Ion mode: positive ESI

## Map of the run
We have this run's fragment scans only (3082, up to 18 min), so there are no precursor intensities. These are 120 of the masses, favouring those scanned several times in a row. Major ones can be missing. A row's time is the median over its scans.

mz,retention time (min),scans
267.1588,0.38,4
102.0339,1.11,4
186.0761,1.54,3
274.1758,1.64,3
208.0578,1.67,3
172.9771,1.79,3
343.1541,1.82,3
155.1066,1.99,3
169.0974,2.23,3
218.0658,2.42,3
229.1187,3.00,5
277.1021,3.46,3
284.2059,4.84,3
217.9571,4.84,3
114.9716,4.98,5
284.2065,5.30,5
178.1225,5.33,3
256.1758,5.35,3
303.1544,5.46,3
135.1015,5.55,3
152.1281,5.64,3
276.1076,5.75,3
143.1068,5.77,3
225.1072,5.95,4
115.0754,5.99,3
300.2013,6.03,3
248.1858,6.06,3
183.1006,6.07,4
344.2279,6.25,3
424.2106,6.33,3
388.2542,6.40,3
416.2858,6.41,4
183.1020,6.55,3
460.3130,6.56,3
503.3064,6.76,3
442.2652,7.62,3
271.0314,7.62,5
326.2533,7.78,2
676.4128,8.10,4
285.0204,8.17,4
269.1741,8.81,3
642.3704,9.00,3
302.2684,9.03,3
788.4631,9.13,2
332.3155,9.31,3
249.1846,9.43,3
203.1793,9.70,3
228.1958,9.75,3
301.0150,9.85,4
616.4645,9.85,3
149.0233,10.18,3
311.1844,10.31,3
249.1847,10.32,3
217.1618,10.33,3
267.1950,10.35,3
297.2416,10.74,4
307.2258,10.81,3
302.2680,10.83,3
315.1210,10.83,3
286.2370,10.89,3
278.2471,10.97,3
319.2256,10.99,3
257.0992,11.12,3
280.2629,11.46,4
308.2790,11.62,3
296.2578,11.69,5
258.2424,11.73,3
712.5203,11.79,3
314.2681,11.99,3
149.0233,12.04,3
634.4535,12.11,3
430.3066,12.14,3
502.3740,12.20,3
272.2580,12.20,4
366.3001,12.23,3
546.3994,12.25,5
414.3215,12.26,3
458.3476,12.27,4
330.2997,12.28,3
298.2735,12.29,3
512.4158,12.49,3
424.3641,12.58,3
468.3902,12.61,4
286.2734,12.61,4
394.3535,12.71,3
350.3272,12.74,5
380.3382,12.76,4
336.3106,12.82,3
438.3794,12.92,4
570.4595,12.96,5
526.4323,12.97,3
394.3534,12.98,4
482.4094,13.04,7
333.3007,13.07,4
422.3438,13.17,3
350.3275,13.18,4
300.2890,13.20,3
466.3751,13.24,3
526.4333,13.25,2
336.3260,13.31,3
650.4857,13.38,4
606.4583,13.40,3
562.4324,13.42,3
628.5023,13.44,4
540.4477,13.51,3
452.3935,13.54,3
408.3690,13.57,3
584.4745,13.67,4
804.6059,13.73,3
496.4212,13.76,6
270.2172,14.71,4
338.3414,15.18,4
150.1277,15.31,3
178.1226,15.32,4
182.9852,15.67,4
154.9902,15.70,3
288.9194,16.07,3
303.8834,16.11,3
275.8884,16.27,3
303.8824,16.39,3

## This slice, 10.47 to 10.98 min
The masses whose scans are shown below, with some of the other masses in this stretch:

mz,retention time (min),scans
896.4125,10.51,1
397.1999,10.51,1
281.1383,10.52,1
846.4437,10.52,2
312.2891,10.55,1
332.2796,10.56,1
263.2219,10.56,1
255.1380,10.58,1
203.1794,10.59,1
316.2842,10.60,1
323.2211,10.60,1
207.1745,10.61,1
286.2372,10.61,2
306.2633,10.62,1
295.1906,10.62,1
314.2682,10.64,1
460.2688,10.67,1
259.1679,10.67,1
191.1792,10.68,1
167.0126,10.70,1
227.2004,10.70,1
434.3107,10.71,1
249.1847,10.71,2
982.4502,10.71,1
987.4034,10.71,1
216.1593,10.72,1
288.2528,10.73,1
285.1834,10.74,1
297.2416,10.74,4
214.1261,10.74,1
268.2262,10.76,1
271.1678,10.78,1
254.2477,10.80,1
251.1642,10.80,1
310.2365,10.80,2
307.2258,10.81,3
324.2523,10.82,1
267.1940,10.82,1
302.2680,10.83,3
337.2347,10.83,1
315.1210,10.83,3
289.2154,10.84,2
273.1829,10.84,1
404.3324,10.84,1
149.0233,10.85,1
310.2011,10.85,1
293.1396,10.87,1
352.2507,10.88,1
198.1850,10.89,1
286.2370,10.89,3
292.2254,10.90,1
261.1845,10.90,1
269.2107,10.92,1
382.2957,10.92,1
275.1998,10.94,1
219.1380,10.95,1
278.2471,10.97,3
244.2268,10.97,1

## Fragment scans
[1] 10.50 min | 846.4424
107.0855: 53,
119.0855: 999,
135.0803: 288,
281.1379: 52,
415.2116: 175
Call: Fragments with one fitting formula: 119.0855 C9H11+, 107.0855 C8H11+. No formula scored well. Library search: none.

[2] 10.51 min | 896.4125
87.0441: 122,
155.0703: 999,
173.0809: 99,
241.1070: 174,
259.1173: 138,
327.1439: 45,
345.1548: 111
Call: Likely CC(O)CC(=O)OC(C)CC(=O)OC(C)CC(=O)OC(C)CC(=O)OC(C)CC(=O)OC(C)CC(=O)OC(C)CC(=O)OC(C)CC(=O)OC(C)CC(=O)OC(C)CC(=O)O (C40H62O21, [M+NH4]+). Likely class: Carboxylic acids and derivatives.
Annotated peaks: m/z 345.1548 C16H25O8+ | m/z 327.1439 C16H23O7+ | m/z 259.1173 C12H19O6+ | m/z 241.1070 C12H17O5+ | m/z 173.0809 C8H13O4+ | m/z 155.0703 C8H11O3+ | m/z 87.0441 C4H7O2+
Ranked candidates for C40H62O21 [M+NH4]+: CC(O)CC(=O)OC(C)CC(=O)OC(C)CC(=O)OC(C)CC(=O)OC(C)CC(=O)OC(C)CC(=O)OC(C)CC(=O)OC(C)CC(=O)OC(C)CC(=O)OC(C)CC(=O)O (71%) | not listed (29%)

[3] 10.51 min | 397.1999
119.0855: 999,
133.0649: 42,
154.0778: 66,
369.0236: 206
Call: Formula candidates: C24H29O5+, score 0.58. If C24H29O5+: assigned product ions: 133.0649 C9H9O+, 119.0855 C9H11+. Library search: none.

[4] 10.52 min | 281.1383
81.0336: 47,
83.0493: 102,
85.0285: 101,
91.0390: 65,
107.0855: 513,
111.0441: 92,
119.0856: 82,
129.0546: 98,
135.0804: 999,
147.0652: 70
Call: Composition C15H21O5+; not identified further.
Annotated peaks: m/z 147.0652 C6H11O4+ | m/z 135.0804 C9H11O+ | m/z 129.0546 C6H9O3+ | m/z 119.0856 C9H11+ | m/z 111.0441 C6H7O2+ | m/z 107.0855 C8H11+ | m/z 91.0390 C3H7O3+ | m/z 85.0285 C4H5O2+ | m/z 83.0493 C5H7O+ | m/z 81.0336 C5H5O+
Ranked candidates for C15H22O6 [M+H-H2O]+: Cc1ccc(C2OC(CO)C(O)C(C(O)CO)O2)cc1C (9%) | Cc1ccc(C2OCC(O)C(C(O)C(O)CO)O2)c(C)c1 (5%) | not listed (86%)

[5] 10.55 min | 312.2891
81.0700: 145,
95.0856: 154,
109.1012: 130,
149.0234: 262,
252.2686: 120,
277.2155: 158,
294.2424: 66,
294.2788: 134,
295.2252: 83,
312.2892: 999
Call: Composition C19H38NO2+; not identified further.
Annotated peaks: m/z 312.2892 C19H38NO2+ (precursor) | m/z 294.2788 C19H36NO+ loss of H2O | m/z 252.2686 C17H34N+ loss of C2H4O2 | m/z 109.1012 C8H13+ | m/z 95.0856 C7H11+ | m/z 81.0700 C6H9+

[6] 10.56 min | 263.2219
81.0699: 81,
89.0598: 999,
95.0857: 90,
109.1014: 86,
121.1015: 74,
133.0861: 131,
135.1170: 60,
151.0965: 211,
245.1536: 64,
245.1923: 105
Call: C14H31O4+; most likely C14H30O4 as [M+H]+. No structure assigned. Likely class: Organooxygen compounds.
Annotated peaks: m/z 151.0965 C6H15O4+ | m/z 135.1170 C10H15+ | m/z 121.1015 C9H13+ | m/z 109.1014 C8H13+ | m/z 95.0857 C7H11+ | m/z 81.0699 C6H9+
Ranked candidates for C14H30O4 [M+H]+: 2-[2-(2-octoxyethoxy)ethoxy]ethanol, CCCCCCCCOCCOCCOCCO (14%) | not listed (86%)

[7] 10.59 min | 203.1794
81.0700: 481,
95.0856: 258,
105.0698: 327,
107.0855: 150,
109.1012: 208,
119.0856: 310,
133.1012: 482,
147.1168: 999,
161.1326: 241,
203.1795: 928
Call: Composition C15H23+; not identified further.
Annotated peaks: m/z 203.1795 C15H23+ (precursor) | m/z 161.1326 C12H17+ loss of C3H6 | m/z 147.1168 C11H15+ loss of C4H8 | m/z 133.1012 C10H13+ loss of C5H10 | m/z 119.0856 C9H11+ loss of C6H12 | m/z 109.1012 C8H13+ loss of C7H10 | m/z 107.0855 C8H11+ loss of C7H12 | m/z 105.0698 C8H9+ loss of C7H14 | m/z 95.0856 C7H11+ | m/z 81.0700 C6H9+

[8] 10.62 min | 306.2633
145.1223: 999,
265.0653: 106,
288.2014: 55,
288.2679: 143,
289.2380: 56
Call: Best ion formula, uncertain: C16H36NO4+.
Annotated peaks: m/z 289.2380 C16H33O4+ loss of NH3 | m/z 145.1223 C8H17O2+

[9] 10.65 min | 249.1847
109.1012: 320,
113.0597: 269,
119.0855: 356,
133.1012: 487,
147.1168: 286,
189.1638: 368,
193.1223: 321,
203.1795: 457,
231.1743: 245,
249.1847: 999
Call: Composition C16H25O2+; not identified further.
Annotated peaks: m/z 249.1847 C16H25O2+ (precursor) | m/z 231.1743 C16H23O+ loss of H2O | m/z 203.1795 C15H23+ loss of CH2O2 | m/z 193.1223 C12H17O2+ loss of C4H8 | m/z 189.1638 C14H21+ loss of C2H4O2 | m/z 147.1168 C11H15+ | m/z 133.1012 C10H13+ | m/z 119.0855 C9H11+ | m/z 113.0597 C6H9O2+ | m/z 109.1012 C8H13+

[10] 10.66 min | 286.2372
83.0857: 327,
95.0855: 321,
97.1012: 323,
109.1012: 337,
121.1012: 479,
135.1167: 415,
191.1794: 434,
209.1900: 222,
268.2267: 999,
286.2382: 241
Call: Level 3: related to FA 14:1 amide of glycine, with +H2 (+2.0157 Da). So [M+H]+ of C16H31NO3. Treat the relationship as a lead only.
Annotated peaks: m/z 286.2382 C16H32NO3+ (precursor) | m/z 209.1900 C14H25O+ loss of C2H7NO2 | m/z 191.1794 C14H23+ | m/z 135.1167 C10H15+ | m/z 121.1012 C9H13+ | m/z 109.1012 C8H13+ | m/z 97.1012 C7H13+ | m/z 95.0855 C7H11+ | m/z 83.0857 C6H11+

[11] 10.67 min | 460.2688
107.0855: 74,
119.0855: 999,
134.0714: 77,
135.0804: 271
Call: Formula candidates: C26H38NO6+, score 0.77. If C26H38NO6+: assigned ions: 135.0804 C9H11O+, 119.0855 C9H11+, 107.0855 C8H11+. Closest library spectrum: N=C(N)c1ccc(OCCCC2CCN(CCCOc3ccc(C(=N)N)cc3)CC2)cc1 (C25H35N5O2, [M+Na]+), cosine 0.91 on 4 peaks; too weak to name it.

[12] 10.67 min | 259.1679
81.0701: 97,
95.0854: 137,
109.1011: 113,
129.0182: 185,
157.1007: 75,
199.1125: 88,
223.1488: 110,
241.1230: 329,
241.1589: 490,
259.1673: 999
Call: Fragments with one fitting formula: 157.1007 C12H13+, 109.1011 C8H13+, 95.0854 C7H11+, 81.0701 C6H9+. No formula scored well. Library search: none.

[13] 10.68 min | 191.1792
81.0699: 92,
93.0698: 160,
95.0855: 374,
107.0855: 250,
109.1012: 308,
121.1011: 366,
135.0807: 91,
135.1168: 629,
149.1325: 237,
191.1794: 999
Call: Composition C14H23+; not identified further.
Annotated peaks: m/z 191.1794 C14H23+ (precursor) | m/z 149.1325 C11H17+ loss of C3H6 | m/z 135.1168 C10H15+ loss of C4H8 | m/z 121.1011 C9H13+ loss of C5H10 | m/z 109.1012 C8H13+ loss of C6H10 | m/z 107.0855 C8H11+ loss of C6H12 | m/z 95.0855 C7H11+ loss of C7H12 | m/z 93.0698 C7H9+ loss of C7H14 | m/z 81.0699 C6H9+

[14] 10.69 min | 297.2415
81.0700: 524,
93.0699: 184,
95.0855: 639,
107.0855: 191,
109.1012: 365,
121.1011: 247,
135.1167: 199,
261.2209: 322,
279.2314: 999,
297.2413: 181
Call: Composition C18H33O3+; not identified further.
Annotated peaks: m/z 297.2413 C18H33O3+ (precursor) | m/z 279.2314 C18H31O2+ loss of H2O | m/z 261.2209 C18H29O+ loss of 2 H2O | m/z 135.1167 C10H15+ | m/z 121.1011 C9H13+ | m/z 109.1012 C8H13+ | m/z 107.0855 C8H11+ | m/z 95.0855 C7H11+ | m/z 93.0699 C7H9+ | m/z 81.0700 C6H9+

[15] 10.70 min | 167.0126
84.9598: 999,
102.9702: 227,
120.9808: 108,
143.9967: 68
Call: Likely inorganic or metal-containing ion.

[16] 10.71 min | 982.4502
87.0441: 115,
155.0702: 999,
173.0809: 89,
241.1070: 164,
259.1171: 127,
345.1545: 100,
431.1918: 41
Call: C44H72NO23+; most likely C44H68O23 as [M+NH4]+. No structure assigned.
Annotated peaks: m/z 431.1918 C20H31O10+ | m/z 345.1545 C16H25O8+ | m/z 259.1171 C12H19O6+ | m/z 241.1070 C12H17O5+ | m/z 173.0809 C8H13O4+ | m/z 155.0702 C8H11O3+ | m/z 87.0441 C4H7O2+
Ranked candidates for C44H68O23 [M+NH4]+: CC(O)CC(=O)OC(C)CC(=O)OC(C)CC(=O)OC(C)CC(=O)OC(C)CC(=O)OC(C)CC(=O)OC(C)CC(=O)OC(C)CC(=O)OC(C)CC(=O)OC(C)CC(=O)OC(C)CC(=O)O (in silico) (20%) | not listed (80%)

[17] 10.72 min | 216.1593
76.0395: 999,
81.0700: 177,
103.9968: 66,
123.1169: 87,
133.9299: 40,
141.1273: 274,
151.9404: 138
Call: Tentatively N-Nonanoylglycine, CCCCCCCCC(=O)NCC(=O)O or a related isomer (C11H21NO3, [M+H]+). Likely class: Carboxylic acids and derivatives.
Annotated peaks: m/z 141.1273 C9H17O+ loss of C2H5NO2 | m/z 123.1169 C9H15+ loss of C2H7NO3 | m/z 81.0700 C6H9+ | m/z 76.0395 C2H6NO2+
Ranked candidates for C11H21NO3 [M+H]+: N-Nonanoylglycine, CCCCCCCCC(=O)NCC(=O)O (38%) | not listed (62%)

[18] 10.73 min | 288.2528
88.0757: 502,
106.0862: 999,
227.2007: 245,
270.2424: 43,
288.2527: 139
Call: [M+H]+ of C16H33NO3: Lauryl diethanolamide, CCCCCCCCCCCC(=O)N(CCO)CCO, or an isomer much like it.
Annotated peaks: m/z 288.2527 C16H34NO3+ (precursor) | m/z 270.2424 C16H32NO2+ loss of H2O | m/z 227.2007 C14H27O2+ loss of C2H7NO | m/z 106.0862 C4H12NO2+ | m/z 88.0757 C4H10NO+
Ranked candidates for C16H33NO3 [M+H]+: Lauryl diethanolamide, CCCCCCCCCCCC(=O)N(CCO)CCO (16%) | not listed (84%)

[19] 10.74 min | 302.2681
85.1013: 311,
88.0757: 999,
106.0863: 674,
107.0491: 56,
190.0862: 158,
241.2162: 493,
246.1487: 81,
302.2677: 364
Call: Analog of Lauryl diethanolamide (CCCCCCCCCCCC(=O)N(CCO)CCO); mass difference +14.0157, +CH2. That gives C17H35NO3 ([M+H]+). The link is tentative.
Annotated peaks: m/z 302.2677 C17H36NO3+ (precursor) | m/z 241.2162 C15H29O2+ loss of C2H7NO | m/z 106.0863 C4H12NO2+ | m/z 88.0757 C4H10NO+ | m/z 85.1013 C6H13+

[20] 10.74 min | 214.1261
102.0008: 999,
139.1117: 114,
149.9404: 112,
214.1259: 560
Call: C11H19NOS, seen as [M+H]+; assigned to Octhilinone, CCCCCCCCn1sccc1=O.
Annotated peaks: m/z 214.1259 C11H20NOS+ (precursor) | m/z 139.1117 C9H15O+ loss of C2H5NS | m/z 102.0008 C3H4NOS+
Ranked candidates for C11H19NOS [M+H]+: Octhilinone, CCCCCCCCn1sccc1=O (93%) | 2-octoxy-1,3-thiazole, CCCCCCCCOc1nccs1 (3%) | not listed (4%)

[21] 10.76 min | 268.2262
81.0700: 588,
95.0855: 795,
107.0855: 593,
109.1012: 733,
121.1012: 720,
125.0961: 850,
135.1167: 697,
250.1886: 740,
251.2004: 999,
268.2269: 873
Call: Composition C16H30NO2+; not identified further.
Annotated peaks: m/z 268.2269 C16H30NO2+ (precursor) | m/z 251.2004 C16H27O2+ loss of NH3 | m/z 135.1167 C10H15+ | m/z 125.0961 C8H13O+ | m/z 121.1012 C9H13+ | m/z 109.1012 C8H13+ | m/z 107.0855 C8H11+ | m/z 95.0855 C7H11+ | m/z 81.0700 C6H9+

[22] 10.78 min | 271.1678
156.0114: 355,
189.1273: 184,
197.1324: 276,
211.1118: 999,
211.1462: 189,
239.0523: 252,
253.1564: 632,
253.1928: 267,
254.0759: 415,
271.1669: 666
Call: Precursor loses H2O to 253.1564, C2H4O2 to 211.1462. No formula scored well. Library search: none.

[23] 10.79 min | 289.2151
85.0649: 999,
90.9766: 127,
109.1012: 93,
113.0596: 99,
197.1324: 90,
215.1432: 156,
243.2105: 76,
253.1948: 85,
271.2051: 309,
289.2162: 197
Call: Composition C19H29O2+; not identified further.
Annotated peaks: m/z 289.2162 C19H29O2+ (precursor) | m/z 271.2051 C19H27O+ loss of H2O | m/z 253.1948 C19H25+ loss of 2 H2O | m/z 243.2105 C18H27+ loss of CH2O2 | m/z 215.1432 C15H19O+ loss of C4H10O | m/z 113.0596 C6H9O2+ | m/z 109.1012 C8H13+ | m/z 85.0649 C5H9O+

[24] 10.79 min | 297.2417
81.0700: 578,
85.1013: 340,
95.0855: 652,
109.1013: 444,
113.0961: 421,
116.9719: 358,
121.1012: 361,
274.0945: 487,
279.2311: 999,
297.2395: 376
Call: Composition C18H33O3+; not identified further.
Annotated peaks: m/z 297.2395 C18H33O3+ (precursor) | m/z 279.2311 C18H31O2+ loss of H2O | m/z 121.1012 C9H13+ | m/z 113.0961 C7H13O+ | m/z 109.1013 C8H13+ | m/z 95.0855 C7H11+ | m/z 85.1013 C6H13+ | m/z 81.0700 C6H9+

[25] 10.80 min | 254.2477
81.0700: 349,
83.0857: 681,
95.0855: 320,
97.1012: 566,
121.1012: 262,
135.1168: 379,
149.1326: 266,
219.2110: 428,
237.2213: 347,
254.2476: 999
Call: C16H32NO+; most likely C16H31NO as [M+H]+. No structure assigned.
Annotated peaks: m/z 254.2476 C16H32NO+ (precursor) | m/z 237.2213 C16H29O+ loss of NH3 | m/z 219.2110 C16H27+ loss of H2O + NH3 | m/z 135.1168 C10H15+ | m/z 121.1012 C9H13+ | m/z 97.1012 C7H13+ | m/z 95.0855 C7H11+ | m/z 83.0857 C6H11+ | m/z 81.0700 C6H9+

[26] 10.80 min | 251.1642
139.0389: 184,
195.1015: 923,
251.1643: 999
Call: Tentatively 3,5-Di-Tert-Butyl-4-Hydroxybenzoic Acid, CC(C)(C)c1cc(C(=O)O)cc(C(C)(C)C)c1O (C15H22O3, [M+H]+). Likely class: Benzene and substituted derivatives.
Annotated peaks: m/z 251.1643 C15H23O3+ (precursor) | m/z 195.1015 C11H15O3+ loss of C4H8 | m/z 139.0389 C7H7O3+
Ranked candidates for C15H22O3 [M+H]+: 3,5-Di-Tert-Butyl-4-Hydroxybenzoic Acid, CC(C)(C)c1cc(C(=O)O)cc(C(C)(C)C)c1O (57%) | not listed (43%)

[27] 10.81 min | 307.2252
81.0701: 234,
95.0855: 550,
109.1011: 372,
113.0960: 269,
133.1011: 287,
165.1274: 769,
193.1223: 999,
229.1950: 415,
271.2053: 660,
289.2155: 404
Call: Composition C19H31O3+; not identified further.
Annotated peaks: m/z 289.2155 C19H29O2+ loss of H2O | m/z 271.2053 C19H27O+ loss of 2 H2O | m/z 229.1950 C17H25+ loss of C2H6O3 | m/z 193.1223 C12H17O2+ | m/z 165.1274 C11H17O+ | m/z 133.1011 C10H13+ | m/z 113.0960 C7H13O+ | m/z 109.1011 C8H13+ | m/z 95.0855 C7H11+ | m/z 81.0701 C6H9+

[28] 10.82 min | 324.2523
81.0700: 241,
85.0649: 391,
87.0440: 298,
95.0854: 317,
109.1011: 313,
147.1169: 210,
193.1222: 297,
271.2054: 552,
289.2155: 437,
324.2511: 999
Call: Elutes with scan 19, and the two masses fit one molecule, C17H35NO3, as [M+H]+ there and [M+Na]+ here. From this scan alone: Composition C19H34NO3+; not identified further.
Annotated peaks: m/z 324.2511 C19H34NO3+ (precursor) | m/z 289.2155 C19H29O2+ loss of H2O + NH3 | m/z 271.2054 C19H27O+ loss of 2 H2O + NH3 | m/z 193.1222 C12H17O2+ | m/z 147.1169 C11H15+ | m/z 109.1011 C8H13+ | m/z 95.0854 C7H11+ | m/z 87.0440 C4H7O2+ | m/z 85.0649 C5H9O+ | m/z 81.0700 C6H9+

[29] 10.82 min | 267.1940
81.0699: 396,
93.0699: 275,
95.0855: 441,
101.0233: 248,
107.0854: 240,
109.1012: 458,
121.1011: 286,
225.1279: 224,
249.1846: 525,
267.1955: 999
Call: Composition C16H27O3+; not identified further.
Annotated peaks: m/z 267.1955 C16H27O3+ (precursor) | m/z 249.1846 C16H25O2+ loss of H2O | m/z 121.1011 C9H13+ | m/z 109.1012 C8H13+ | m/z 107.0854 C8H11+ | m/z 101.0233 C4H5O3+ | m/z 95.0855 C7H11+ | m/z 93.0699 C7H9+ | m/z 81.0699 C6H9+

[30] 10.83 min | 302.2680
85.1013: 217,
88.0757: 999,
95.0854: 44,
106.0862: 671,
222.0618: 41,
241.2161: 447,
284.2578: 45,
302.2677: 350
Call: Level 3: related to the [M+H]+ ion of Lauryl diethanolamide, CCCCCCCCCCCC(=O)N(CCO)CCO, with +CH2 (+14.0157 Da). Ion C17H36NO3+, neutral C17H35NO3. Likely change: one more CH2 (methylated form or homolog). The link is tentative.
Annotated peaks: m/z 302.2677 C17H36NO3+ (precursor) | m/z 284.2578 C17H34NO2+ loss of H2O | m/z 241.2161 C15H29O2+ loss of C2H7NO | m/z 106.0862 C4H12NO2+ | m/z 95.0854 C7H11+ | m/z 88.0757 C4H10NO+ | m/z 85.1013 C6H13+

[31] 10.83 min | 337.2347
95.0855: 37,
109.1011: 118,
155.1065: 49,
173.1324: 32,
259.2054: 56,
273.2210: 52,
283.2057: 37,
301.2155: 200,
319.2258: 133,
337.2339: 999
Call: Fragments with one fitting formula: 109.1011 C8H13+, 95.0855 C7H11+. Formula candidates: C18H34NaO4+, score 0.19. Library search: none.

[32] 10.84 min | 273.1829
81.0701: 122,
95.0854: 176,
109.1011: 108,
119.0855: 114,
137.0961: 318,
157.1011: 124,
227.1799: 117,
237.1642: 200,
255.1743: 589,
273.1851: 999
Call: Precursor ion composition C18H25O2+; no structure assigned.
Annotated peaks: m/z 273.1851 C18H25O2+ (precursor) | m/z 255.1743 C18H23O+ loss of H2O | m/z 237.1642 C18H21+ loss of 2 H2O | m/z 227.1799 C17H23+ loss of CH2O2 | m/z 157.1011 C12H13+ | m/z 137.0961 C9H13O+ | m/z 119.0855 C9H11+ | m/z 109.1011 C8H13+ | m/z 95.0854 C7H11+ | m/z 81.0701 C6H9+

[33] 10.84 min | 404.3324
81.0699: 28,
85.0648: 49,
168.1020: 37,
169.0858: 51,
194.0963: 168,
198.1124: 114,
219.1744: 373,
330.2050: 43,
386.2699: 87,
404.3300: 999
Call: Fragments with one fitting formula: 81.0699 C6H9+. No formula scored well. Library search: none.

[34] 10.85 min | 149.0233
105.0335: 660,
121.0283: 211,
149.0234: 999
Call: Composition C8H5O3+; not identified further.
Annotated peaks: m/z 149.0234 C8H5O3+ (precursor) | m/z 121.0283 C7H5O2+ loss of CO | m/z 105.0335 C7H5O+ loss of CO2

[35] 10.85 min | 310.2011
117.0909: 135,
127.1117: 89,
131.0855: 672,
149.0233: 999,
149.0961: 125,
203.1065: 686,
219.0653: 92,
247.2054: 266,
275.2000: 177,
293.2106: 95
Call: C17H28NO4+; most likely C17H24O4 as [M+NH4]+. No structure assigned.
Annotated peaks: m/z 149.0961 C10H13O+ | m/z 149.0233 C8H5O3+ | m/z 131.0855 C10H11+ | m/z 127.1117 C8H15O+ | m/z 117.0909 C6H13O2+

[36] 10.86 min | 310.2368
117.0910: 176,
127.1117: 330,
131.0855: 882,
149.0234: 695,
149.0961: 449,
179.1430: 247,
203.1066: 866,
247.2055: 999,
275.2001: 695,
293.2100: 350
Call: Comes out with scan 18, and together they fit one molecule, C16H33NO3, as [M+H]+ there and [M+Na]+ here. Going by this scan only: Composition C18H32NO3+; not identified further.
Annotated peaks: m/z 293.2100 C18H29O3+ loss of NH3 | m/z 275.2001 C18H27O2+ loss of H2O + NH3 | m/z 247.2055 C17H27O+ loss of CH5NO2 | m/z 179.1430 C12H19O+ | m/z 149.0961 C10H13O+ | m/z 131.0855 C10H11+ | m/z 127.1117 C8H15O+ | m/z 117.0910 C6H13O2+

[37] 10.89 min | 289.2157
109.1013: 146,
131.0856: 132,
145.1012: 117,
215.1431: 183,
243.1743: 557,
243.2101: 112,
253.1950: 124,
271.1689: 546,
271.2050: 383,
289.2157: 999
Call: Composition C19H29O2+; not identified further.
Annotated peaks: m/z 289.2157 C19H29O2+ (precursor) | m/z 271.2050 C19H27O+ loss of H2O | m/z 253.1950 C19H25+ loss of 2 H2O | m/z 243.2101 C18H27+ loss of CH2O2 | m/z 243.1743 C17H23O+ loss of C2H6O | m/z 215.1431 C15H19O+ loss of C4H10O | m/z 145.1012 C11H13+ | m/z 131.0856 C10H11+ | m/z 109.1013 C8H13+

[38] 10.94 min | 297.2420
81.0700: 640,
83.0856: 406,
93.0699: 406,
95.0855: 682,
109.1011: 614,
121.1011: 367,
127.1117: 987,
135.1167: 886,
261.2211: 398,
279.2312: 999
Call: Composition C18H33O3+; not identified further.
Annotated peaks: m/z 279.2312 C18H31O2+ loss of H2O | m/z 261.2211 C18H29O+ loss of 2 H2O | m/z 135.1167 C10H15+ | m/z 127.1117 C8H15O+ | m/z 121.1011 C9H13+ | m/z 109.1011 C8H13+ | m/z 95.0855 C7H11+ | m/z 93.0699 C7H9+ | m/z 83.0856 C6H11+ | m/z 81.0700 C6H9+

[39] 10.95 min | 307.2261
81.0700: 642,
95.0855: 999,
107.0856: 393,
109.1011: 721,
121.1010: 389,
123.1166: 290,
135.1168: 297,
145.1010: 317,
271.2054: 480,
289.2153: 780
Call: Composition C19H31O3+; not identified further.
Annotated peaks: m/z 289.2153 C19H29O2+ loss of H2O | m/z 271.2054 C19H27O+ loss of 2 H2O | m/z 145.1010 C11H13+ | m/z 135.1168 C10H15+ | m/z 123.1166 C9H15+ | m/z 121.1010 C9H13+ | m/z 109.1011 C8H13+ | m/z 107.0856 C8H11+ | m/z 95.0855 C7H11+ | m/z 81.0700 C6H9+

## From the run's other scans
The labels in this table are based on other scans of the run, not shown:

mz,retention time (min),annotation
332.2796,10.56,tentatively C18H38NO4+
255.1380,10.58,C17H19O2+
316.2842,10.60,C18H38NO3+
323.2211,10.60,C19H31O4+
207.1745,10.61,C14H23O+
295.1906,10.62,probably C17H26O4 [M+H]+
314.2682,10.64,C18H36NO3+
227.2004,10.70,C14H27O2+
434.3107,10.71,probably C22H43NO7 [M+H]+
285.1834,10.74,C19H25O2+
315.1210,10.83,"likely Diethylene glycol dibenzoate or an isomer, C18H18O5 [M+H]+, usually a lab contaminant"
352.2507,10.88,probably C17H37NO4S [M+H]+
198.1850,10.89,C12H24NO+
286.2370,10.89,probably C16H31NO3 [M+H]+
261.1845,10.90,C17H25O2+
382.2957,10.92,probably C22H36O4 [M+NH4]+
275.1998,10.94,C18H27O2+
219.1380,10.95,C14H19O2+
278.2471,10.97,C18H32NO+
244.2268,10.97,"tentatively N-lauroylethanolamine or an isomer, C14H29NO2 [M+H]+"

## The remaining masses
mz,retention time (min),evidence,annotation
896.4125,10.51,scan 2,"likely CC(O)CC(=O)OC(C)CC(=O)OC(C)CC(=O)OC(C)CC(=O)OC(C)CC(=O)OC(C)CC(=O)OC(C)CC(=O)OC(C)CC(=O)OC(C)CC(=O)OC(C)CC(=O)O, C40H62O21 [M+NH4]+"
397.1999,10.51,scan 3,unknown
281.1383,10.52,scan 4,C15H21O5+
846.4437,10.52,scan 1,unknown
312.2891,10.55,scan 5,C19H38NO2+
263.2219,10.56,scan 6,probably C14H30O4 [M+H]+
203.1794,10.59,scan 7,C15H23+
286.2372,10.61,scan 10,probably C16H31NO3 [M+H]+
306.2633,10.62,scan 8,tentatively C16H36NO4+
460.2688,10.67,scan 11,unknown
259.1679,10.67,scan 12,unknown
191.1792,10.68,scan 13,C14H23+
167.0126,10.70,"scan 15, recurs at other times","probably an inorganic or metal-containing ion (perhaps background, or a peak's tail)"
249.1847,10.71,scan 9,C16H25O2+
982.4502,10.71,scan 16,probably C44H68O23 [M+NH4]+
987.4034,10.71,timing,probably [M+Na]+ of the molecule that gives 982.4502 (C44H68O23)
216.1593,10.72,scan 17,"tentatively N-Nonanoylglycine or an isomer, C11H21NO3 [M+H]+"
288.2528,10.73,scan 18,"Lauryl diethanolamide or an isomer, C16H33NO3 [M+H]+, usually a lab contaminant"
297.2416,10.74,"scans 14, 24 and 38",C18H33O3+
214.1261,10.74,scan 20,"Octhilinone, C11H19NOS [M+H]+, usually a lab contaminant"
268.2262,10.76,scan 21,C16H30NO2+
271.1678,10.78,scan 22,unknown
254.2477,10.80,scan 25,probably C16H31NO [M+H]+
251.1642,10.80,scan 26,"tentatively 3,5-Di-Tert-Butyl-4-Hydroxybenzoic Acid, C15H22O3 [M+H]+, usually a lab contaminant"
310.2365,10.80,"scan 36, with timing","C18H32NO3+, though it may just be [M+Na]+ of the molecule that gives 288.2528 (Lauryl diethanolamide or an isomer), usually a lab contaminant"
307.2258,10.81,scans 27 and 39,C19H31O3+
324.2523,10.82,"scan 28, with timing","C19H34NO3+, though it may just be [M+Na]+ of the molecule that gives 302.2680 (C17H35NO3)"
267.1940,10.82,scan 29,C16H27O3+
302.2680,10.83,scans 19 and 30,probably C17H35NO3 [M+H]+
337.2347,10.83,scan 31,unknown
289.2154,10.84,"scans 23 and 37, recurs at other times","C19H29O2+ (perhaps background, or a peak's tail)"
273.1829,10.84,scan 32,C18H25O2+
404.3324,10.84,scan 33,unknown
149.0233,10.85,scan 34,C8H5O3+
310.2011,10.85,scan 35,probably C17H24O4 [M+NH4]+
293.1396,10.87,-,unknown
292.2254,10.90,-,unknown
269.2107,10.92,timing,probably [M+H-NH3]+ of the molecule that gives 286.2370 (C16H31NO3)

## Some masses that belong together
- At 10.71 min, 2 masses probably come from one molecule, C44H68O23: 982.4502 [M+NH4]+ and 987.4034 [M+Na]+.
- At 10.89 min, 2 masses probably come from one molecule, C16H31NO3: 286.2370 [M+H]+ and 269.2107 [M+H-NH3]+.